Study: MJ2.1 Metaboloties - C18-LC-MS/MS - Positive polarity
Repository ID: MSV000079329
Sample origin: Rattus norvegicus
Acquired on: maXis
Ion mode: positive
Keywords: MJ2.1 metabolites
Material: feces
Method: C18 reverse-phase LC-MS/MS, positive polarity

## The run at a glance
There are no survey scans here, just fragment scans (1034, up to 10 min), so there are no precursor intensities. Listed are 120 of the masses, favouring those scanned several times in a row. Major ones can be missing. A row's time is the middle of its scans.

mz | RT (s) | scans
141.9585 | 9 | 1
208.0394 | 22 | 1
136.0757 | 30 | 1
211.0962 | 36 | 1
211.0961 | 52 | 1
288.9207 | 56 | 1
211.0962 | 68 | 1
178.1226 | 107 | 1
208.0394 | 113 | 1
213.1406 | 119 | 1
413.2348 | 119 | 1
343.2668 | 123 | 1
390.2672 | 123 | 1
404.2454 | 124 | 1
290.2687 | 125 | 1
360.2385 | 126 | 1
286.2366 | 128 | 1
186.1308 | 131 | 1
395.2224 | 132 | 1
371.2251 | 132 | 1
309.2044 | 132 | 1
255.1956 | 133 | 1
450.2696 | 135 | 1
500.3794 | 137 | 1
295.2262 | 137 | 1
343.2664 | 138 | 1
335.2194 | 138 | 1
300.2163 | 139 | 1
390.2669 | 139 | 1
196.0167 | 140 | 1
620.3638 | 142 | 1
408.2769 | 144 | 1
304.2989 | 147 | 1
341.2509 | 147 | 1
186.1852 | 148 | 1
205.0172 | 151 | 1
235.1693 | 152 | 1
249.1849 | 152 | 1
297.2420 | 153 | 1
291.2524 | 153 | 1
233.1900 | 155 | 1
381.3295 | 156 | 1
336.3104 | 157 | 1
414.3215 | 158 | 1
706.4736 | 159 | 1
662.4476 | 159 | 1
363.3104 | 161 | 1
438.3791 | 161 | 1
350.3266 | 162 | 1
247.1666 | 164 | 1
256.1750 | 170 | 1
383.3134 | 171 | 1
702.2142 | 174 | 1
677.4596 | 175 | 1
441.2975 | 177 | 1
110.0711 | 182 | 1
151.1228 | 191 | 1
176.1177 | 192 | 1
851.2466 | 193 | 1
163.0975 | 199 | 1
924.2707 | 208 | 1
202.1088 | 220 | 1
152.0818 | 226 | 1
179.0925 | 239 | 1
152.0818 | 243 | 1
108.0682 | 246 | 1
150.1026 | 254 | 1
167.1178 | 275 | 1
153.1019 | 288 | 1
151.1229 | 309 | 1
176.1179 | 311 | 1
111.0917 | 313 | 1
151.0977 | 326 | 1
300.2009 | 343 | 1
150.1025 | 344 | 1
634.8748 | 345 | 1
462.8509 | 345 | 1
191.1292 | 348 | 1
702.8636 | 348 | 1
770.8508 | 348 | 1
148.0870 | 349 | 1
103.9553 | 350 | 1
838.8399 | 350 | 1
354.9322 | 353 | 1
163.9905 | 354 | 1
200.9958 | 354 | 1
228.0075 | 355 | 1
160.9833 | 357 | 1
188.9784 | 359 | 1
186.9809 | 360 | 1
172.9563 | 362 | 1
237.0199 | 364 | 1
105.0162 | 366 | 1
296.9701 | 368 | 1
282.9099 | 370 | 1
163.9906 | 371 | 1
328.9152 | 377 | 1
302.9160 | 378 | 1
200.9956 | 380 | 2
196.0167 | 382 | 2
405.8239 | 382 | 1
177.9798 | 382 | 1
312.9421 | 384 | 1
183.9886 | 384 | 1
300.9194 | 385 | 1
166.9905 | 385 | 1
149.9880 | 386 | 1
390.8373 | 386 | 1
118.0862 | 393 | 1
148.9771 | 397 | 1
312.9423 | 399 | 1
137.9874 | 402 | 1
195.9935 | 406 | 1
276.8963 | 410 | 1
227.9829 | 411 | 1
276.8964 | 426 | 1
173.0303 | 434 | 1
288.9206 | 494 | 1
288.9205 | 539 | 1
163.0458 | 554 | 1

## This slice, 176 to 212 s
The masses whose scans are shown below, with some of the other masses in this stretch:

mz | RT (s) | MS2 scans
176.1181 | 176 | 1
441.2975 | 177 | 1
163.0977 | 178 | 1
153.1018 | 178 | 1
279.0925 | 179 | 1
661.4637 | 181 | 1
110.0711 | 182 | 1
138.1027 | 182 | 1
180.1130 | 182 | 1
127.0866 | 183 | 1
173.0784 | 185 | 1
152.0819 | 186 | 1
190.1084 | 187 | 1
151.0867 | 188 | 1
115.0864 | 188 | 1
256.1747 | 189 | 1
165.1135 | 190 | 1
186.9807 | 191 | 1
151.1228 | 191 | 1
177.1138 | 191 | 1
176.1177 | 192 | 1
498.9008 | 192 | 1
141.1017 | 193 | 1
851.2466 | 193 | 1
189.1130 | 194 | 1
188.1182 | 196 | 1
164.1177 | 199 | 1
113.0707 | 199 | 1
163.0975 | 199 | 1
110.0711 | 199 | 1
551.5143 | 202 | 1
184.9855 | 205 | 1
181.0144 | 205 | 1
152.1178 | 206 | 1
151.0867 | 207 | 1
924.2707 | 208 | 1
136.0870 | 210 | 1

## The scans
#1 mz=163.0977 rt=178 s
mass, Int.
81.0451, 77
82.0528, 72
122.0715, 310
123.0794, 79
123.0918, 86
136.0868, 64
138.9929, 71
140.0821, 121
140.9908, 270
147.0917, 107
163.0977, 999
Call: Ion formula C8H11N4+; adduct and structure open. Confidence 0.98.
Peak formulas, by exact mass: 81.0451 C4H5N2+ loss of C4H6N2; 122.0715 C6H8N3+ loss of C2H3N; 123.0794 C6H9N3+•; 123.0918 C7H11N2+ loss of CN2; 136.0868 C7H10N3+ loss of HCN; 163.0977 C8H11N4+ precursor

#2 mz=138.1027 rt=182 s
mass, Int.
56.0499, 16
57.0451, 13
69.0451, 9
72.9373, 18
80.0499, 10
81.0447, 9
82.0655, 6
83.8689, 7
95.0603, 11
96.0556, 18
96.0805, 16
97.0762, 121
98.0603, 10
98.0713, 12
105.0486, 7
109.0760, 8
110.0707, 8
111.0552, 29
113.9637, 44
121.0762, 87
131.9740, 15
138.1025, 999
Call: Ion formula C7H12N3+; adduct and structure open. Confidence 1.00.
Peak formulas, by exact mass: 56.0499 C3H6N+ loss of C4H6N2; 57.0451 C2H5N2+ loss of C5H7N; 69.0451 C3H5N2+ loss of C4H7N; 80.0499 C5H6N+ loss of C2H6N2; 81.0447 C4H5N2+ loss of C3H7N; 82.0655 C5H8N+ loss of C2H4N2; 95.0603 C5H7N2+ loss of C2H5N; 96.0556 C4H6N3+ loss of C3H6; 96.0805 C6H10N+ loss of CH2N2; 97.0762 C5H9N2+ loss of C2H3N; 98.0713 C4H8N3+ loss of C3H4; 109.0760 C6H9N2+ loss of CH3N; 110.0707 C5H8N3+ loss of C2H4; 121.0762 C7H9N2+ loss of NH3; 138.1025 C7H12N3+ precursor

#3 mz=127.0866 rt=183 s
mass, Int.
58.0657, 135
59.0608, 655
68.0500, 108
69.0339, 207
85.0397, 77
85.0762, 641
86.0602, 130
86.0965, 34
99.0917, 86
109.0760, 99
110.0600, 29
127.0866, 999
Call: Ion formula C6H11N2O+; adduct and structure open. Confidence 1.00.
Peak formulas, by exact mass: 58.0657 C3H8N+ loss of C3H3NO; 59.0608 C2H7N2+ loss of C4H4O; 68.0500 C4H6N+ loss of C2H5NO; 69.0339 C4H5O+ loss of C2H6N2; 85.0397 C3H5N2O+ loss of C3H6; 85.0762 C4H9N2+ loss of C2H2O; 86.0602 C4H8NO+ loss of C2H3N; 99.0917 C5H11N2+ loss of CO; 109.0760 C6H9N2+ loss of H2O; 110.0600 C6H8NO+ loss of NH3; 127.0866 C6H11N2O+ precursor

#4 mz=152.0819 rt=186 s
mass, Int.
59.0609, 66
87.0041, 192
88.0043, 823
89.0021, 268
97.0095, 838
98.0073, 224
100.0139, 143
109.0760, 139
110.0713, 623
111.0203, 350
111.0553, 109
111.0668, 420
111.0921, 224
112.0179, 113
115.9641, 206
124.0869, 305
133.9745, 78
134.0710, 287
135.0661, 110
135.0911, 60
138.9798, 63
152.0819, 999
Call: Ion formula probably C7H10N3O+.

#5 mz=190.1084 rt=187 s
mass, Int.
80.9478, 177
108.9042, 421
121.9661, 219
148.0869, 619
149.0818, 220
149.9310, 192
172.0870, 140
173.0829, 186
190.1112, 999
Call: Losses from the precursor: NH3 to 173.0829. Fragments with one fitting formula: 148.0869 C8H10N3+.

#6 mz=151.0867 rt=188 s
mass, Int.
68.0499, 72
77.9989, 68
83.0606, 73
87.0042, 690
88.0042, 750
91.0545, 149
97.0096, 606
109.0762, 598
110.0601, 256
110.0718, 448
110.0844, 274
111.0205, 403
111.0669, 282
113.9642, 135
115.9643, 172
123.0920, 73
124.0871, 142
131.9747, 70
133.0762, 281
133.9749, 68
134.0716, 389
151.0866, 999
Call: Ion formula probably C8H11N2O+.

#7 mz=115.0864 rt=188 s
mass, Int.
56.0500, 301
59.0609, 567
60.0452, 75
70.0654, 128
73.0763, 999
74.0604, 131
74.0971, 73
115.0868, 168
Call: Likely formula C5H10N2O ([M+H]+, ion C5H11N2O+). Confidence 0.89.
Peak formulas, by exact mass: 56.0500 C3H6N+ loss of C2H5NO; 59.0609 C2H7N2+ loss of C3H4O; 60.0452 C2H6NO+ loss of C3H5N; 70.0654 C4H8N+ loss of CH3NO; 73.0763 C3H9N2+ loss of C2H2O; 74.0604 C3H8NO+ loss of C2H3N; 115.0868 C5H11N2O+ precursor
Possible structures for C5H10N2O [M+H]+ (probability): N-(1-aminopropylidene)acetamide, CCC(N)=NC(C)=O (0.06); N-ethanimidoyl-N-methylacetamide, CC(=N)N(C)C(C)=O (0.05); none of these (0.89)

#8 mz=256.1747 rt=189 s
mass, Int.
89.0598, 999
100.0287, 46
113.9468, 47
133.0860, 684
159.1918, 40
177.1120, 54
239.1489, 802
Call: Likely pentaethylene glycol, OCCOCCOCCOCCOCCO or a close isomer (C10H22O6, [M+NH4]+). Confidence 0.75. Likely class: Organooxygen compounds.
Peak formulas, by exact mass: 89.0598 C4H9O2+; 133.0860 C6H13O3+; 177.1120 C8H17O4+; 239.1489 C10H23O6+ loss of NH3
Possible structures for C10H22O6 [M+NH4]+ (probability): pentaethylene glycol, OCCOCCOCCOCCOCCO (0.45); none of these (0.55)

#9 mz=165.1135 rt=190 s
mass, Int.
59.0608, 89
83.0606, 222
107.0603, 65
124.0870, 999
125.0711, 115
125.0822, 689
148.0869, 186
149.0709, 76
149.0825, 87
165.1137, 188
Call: Ion formula C8H13N4+; adduct and structure open. Confidence 1.00.
Peak formulas, by exact mass: 59.0608 C2H7N2+; 83.0606 C4H7N2+ loss of C4H6N2; 107.0603 C6H7N2+ loss of C2H6N2; 124.0870 C6H10N3+ loss of C2H3N; 125.0822 C5H9N4+ loss of C3H4; 148.0869 C8H10N3+ loss of NH3; 149.0825 C7H9N4+ loss of CH4; 165.1137 C8H13N4+ precursor

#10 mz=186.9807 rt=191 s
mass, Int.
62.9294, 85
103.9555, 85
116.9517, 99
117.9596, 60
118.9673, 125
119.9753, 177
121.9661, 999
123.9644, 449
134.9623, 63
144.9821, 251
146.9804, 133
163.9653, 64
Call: Reads as inorganic or metal-containing ion. Confidence 0.80.

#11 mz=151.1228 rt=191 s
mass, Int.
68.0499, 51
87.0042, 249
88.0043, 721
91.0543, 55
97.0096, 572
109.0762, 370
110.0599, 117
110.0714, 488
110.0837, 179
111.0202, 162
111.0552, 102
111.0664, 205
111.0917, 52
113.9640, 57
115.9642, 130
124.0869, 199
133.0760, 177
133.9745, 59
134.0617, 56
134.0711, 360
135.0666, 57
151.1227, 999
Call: Ion formula probably C9H15N2+. The call may need more than this one scan.

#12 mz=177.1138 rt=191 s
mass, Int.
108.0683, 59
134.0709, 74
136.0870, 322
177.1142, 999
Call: Ion formula C9H13N4+; adduct and structure open. Confidence 0.95.
Peak formulas, by exact mass: 108.0683 C6H8N2+•; 134.0709 C7H8N3+ loss of C2H5N; 136.0870 C7H10N3+ loss of C2H3N; 177.1142 C9H13N4+ precursor

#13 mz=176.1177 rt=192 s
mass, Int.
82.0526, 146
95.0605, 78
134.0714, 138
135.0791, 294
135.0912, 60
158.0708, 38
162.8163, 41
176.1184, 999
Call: Ion formula C10H14N3+; adduct and structure open. Confidence 1.00.
Peak formulas, by exact mass: 95.0605 C5H7N2+ loss of C5H7N; 134.0714 C7H8N3+ loss of C3H6; 135.0791 C7H9N3+•; 135.0912 C8H11N2+ loss of C2H3N; 176.1184 C10H14N3+ precursor

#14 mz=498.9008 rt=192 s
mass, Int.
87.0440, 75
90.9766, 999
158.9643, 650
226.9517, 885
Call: Reads as salt cluster ion. Confidence 0.96.

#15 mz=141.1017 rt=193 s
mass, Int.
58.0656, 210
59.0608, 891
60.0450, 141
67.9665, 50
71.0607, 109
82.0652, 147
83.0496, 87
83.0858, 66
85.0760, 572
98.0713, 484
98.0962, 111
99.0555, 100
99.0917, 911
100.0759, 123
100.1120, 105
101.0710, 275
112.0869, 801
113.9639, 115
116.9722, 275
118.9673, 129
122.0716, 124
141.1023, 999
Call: Likely formula C7H12N2O ([M+H]+, ion C7H13N2O+). Confidence 0.76.
Peak formulas, by exact mass: 58.0656 C3H8N+ loss of C4H5NO; 59.0608 C2H7N2+ loss of C5H6O; 60.0450 C2H6NO+ loss of C5H7N; 71.0607 C3H7N2+ loss of C4H6O; 82.0652 C5H8N+ loss of C2H5NO; 83.0496 C5H7O+ loss of C2H6N2; 83.0858 C6H11+ loss of CH2N2O; 85.0760 C4H9N2+ loss of C3H4O; 98.0962 C6H12N+ loss of HNCO; 99.0555 C4H7N2O+ loss of C3H6; 99.0917 C5H11N2+ loss of C2H2O; 100.0759 C5H10NO+ loss of C2H3N; 101.0710 C4H9N2O+ loss of C3H4; 141.1023 C7H13N2O+ precursor

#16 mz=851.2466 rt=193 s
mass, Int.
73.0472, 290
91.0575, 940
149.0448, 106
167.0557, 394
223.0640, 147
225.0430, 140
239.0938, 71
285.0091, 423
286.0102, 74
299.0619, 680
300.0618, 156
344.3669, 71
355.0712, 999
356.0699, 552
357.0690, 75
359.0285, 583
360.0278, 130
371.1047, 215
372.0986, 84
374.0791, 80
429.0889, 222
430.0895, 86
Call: Reads as siloxane background ion. Confidence 0.95.

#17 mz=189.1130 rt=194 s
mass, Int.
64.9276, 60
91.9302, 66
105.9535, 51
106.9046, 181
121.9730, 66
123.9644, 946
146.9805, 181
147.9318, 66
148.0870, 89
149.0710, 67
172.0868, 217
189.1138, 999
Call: Ion formula probably C10H13N4+. A better scan would help confirm this.

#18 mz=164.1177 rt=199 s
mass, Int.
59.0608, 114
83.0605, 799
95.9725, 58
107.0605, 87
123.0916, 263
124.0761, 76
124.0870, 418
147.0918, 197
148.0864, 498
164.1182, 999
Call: Ion formula C9H14N3+; adduct and structure open. Confidence 1.00.
Peak formulas, by exact mass: 59.0608 C2H7N2+; 83.0605 C4H7N2+ loss of C5H7N; 107.0605 C6H7N2+ loss of C3H7N; 123.0916 C7H11N2+ loss of C2H3N; 124.0870 C6H10N3+ loss of C3H4; 147.0918 C9H11N2+ loss of NH3; 148.0864 C8H10N3+ loss of CH4; 164.1182 C9H14N3+ precursor

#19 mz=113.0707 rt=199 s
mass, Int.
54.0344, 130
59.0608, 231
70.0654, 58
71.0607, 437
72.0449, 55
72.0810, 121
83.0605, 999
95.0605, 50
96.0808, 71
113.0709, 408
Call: Likely formula C5H8N2O ([M+H]+, ion C5H9N2O+). Confidence 0.92.
Peak formulas, by exact mass: 54.0344 C3H4N+ loss of C2H5NO; 59.0608 C2H7N2+ loss of C3H2O; 70.0654 C4H8N+ loss of HNCO; 71.0607 C3H7N2+ loss of C2H2O; 72.0449 C3H6NO+ loss of C2H3N; 83.0605 C4H7N2+ loss of CH2O; 95.0605 C5H7N2+ loss of H2O; 113.0709 C5H9N2O+ precursor

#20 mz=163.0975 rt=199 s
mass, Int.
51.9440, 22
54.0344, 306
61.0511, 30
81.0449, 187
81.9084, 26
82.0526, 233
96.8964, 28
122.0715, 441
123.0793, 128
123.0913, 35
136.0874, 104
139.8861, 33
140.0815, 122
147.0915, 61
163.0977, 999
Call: Ion formula C8H11N4+; adduct and structure open. Confidence 1.00.
Peak formulas, by exact mass: 54.0344 C3H4N+; 81.0449 C4H5N2+ loss of C4H6N2; 122.0715 C6H8N3+ loss of C2H3N; 123.0793 C6H9N3+•; 123.0913 C7H11N2+ loss of CN2; 136.0874 C7H10N3+ loss of HCN; 163.0977 C8H11N4+ precursor

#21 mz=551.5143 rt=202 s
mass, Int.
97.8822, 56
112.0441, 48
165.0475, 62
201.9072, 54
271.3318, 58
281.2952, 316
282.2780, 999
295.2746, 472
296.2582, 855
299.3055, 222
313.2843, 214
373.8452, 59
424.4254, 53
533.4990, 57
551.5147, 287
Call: Ion formula probably C34H67N2O3+. Confidence 0.84.
Peak formulas, by exact mass: 281.2952 C18H37N2+; 282.2780 C18H36NO+; 295.2746 C18H35N2O+; 296.2582 C18H34NO2+; 299.3055 C18H39N2O+; 313.2843 C18H37N2O2+; 551.5147 C34H67N2O3+ precursor

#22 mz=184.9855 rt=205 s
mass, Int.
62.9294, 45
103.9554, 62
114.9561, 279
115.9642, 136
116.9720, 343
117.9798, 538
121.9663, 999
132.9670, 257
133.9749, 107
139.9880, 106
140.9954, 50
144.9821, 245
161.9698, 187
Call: Reads as inorganic or metal-containing ion. Confidence 0.80.

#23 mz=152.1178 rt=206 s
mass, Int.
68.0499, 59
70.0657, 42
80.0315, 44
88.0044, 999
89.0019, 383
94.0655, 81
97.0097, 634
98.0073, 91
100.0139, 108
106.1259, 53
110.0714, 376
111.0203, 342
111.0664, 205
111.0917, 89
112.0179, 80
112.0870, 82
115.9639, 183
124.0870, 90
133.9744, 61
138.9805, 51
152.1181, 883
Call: Ion formula probably C8H14N3+. The call may need more than this one scan. Much of the strong signal is not assigned to this ion.

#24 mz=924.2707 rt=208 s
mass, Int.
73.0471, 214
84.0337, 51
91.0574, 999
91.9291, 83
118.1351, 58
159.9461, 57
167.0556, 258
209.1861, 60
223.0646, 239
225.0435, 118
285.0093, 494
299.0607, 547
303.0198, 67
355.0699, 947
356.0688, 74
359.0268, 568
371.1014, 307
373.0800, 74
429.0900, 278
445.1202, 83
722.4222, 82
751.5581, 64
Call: Reads as siloxane background ion. Confidence 0.95.

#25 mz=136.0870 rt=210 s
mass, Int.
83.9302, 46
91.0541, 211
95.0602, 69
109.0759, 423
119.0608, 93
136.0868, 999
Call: Ion formula C7H10N3+; adduct and structure open. Confidence 0.99.
Peak formulas, by exact mass: 95.0602 C5H7N2+ loss of C2H3N; 109.0759 C6H9N2+ loss of HCN; 119.0608 C7H7N2+ loss of NH3; 136.0868 C7H10N3+ precursor

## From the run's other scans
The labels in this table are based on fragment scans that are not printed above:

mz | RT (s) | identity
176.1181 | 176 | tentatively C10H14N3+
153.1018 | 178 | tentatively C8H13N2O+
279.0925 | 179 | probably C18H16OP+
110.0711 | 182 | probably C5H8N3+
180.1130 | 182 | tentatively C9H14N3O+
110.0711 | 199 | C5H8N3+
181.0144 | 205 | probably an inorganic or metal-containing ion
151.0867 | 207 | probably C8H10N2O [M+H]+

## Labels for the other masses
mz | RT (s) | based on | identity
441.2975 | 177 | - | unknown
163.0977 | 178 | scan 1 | C8H11N4+
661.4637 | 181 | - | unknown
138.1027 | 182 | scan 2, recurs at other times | C7H12N3+ (perhaps background, or a peak's tail)
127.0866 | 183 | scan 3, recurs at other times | C6H11N2O+ (perhaps background, or a peak's tail)
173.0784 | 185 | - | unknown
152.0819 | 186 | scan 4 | tentatively C7H10N3O+
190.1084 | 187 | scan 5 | unknown
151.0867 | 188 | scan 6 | tentatively C8H11N2O+
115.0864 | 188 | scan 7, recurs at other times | probably C5H10N2O [M+H]+ (perhaps background, or a peak's tail)
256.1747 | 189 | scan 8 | likely pentaethylene glycol or an isomer, C10H22O6 [M+NH4]+, usually a lab contaminant
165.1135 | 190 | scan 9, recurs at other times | C8H13N4+ (perhaps background, or a peak's tail)
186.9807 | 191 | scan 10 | probably an inorganic or metal-containing ion
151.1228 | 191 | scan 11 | tentatively C9H15N2+
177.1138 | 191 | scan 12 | C9H13N4+
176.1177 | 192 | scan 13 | C10H14N3+
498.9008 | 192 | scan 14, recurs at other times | probably a salt cluster ion (perhaps background, or a peak's tail)
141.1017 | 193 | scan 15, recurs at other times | probably C7H12N2O [M+H]+ (perhaps background, or a peak's tail)
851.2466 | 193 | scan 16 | probably a siloxane background ion
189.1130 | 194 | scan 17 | tentatively C10H13N4+
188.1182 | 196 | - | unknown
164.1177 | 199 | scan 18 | C9H14N3+
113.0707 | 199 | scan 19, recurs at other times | probably C5H8N2O [M+H]+ (perhaps background, or a peak's tail)
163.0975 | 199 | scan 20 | C8H11N4+
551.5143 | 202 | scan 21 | tentatively C34H67N2O3+
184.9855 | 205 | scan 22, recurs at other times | probably an inorganic or metal-containing ion (perhaps background, or a peak's tail)
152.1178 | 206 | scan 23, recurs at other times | tentatively C8H14N3+ (the spectrum may be mixed) (perhaps background, or a peak's tail)
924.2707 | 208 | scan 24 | probably a siloxane background ion
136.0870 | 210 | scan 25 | C7H10N3+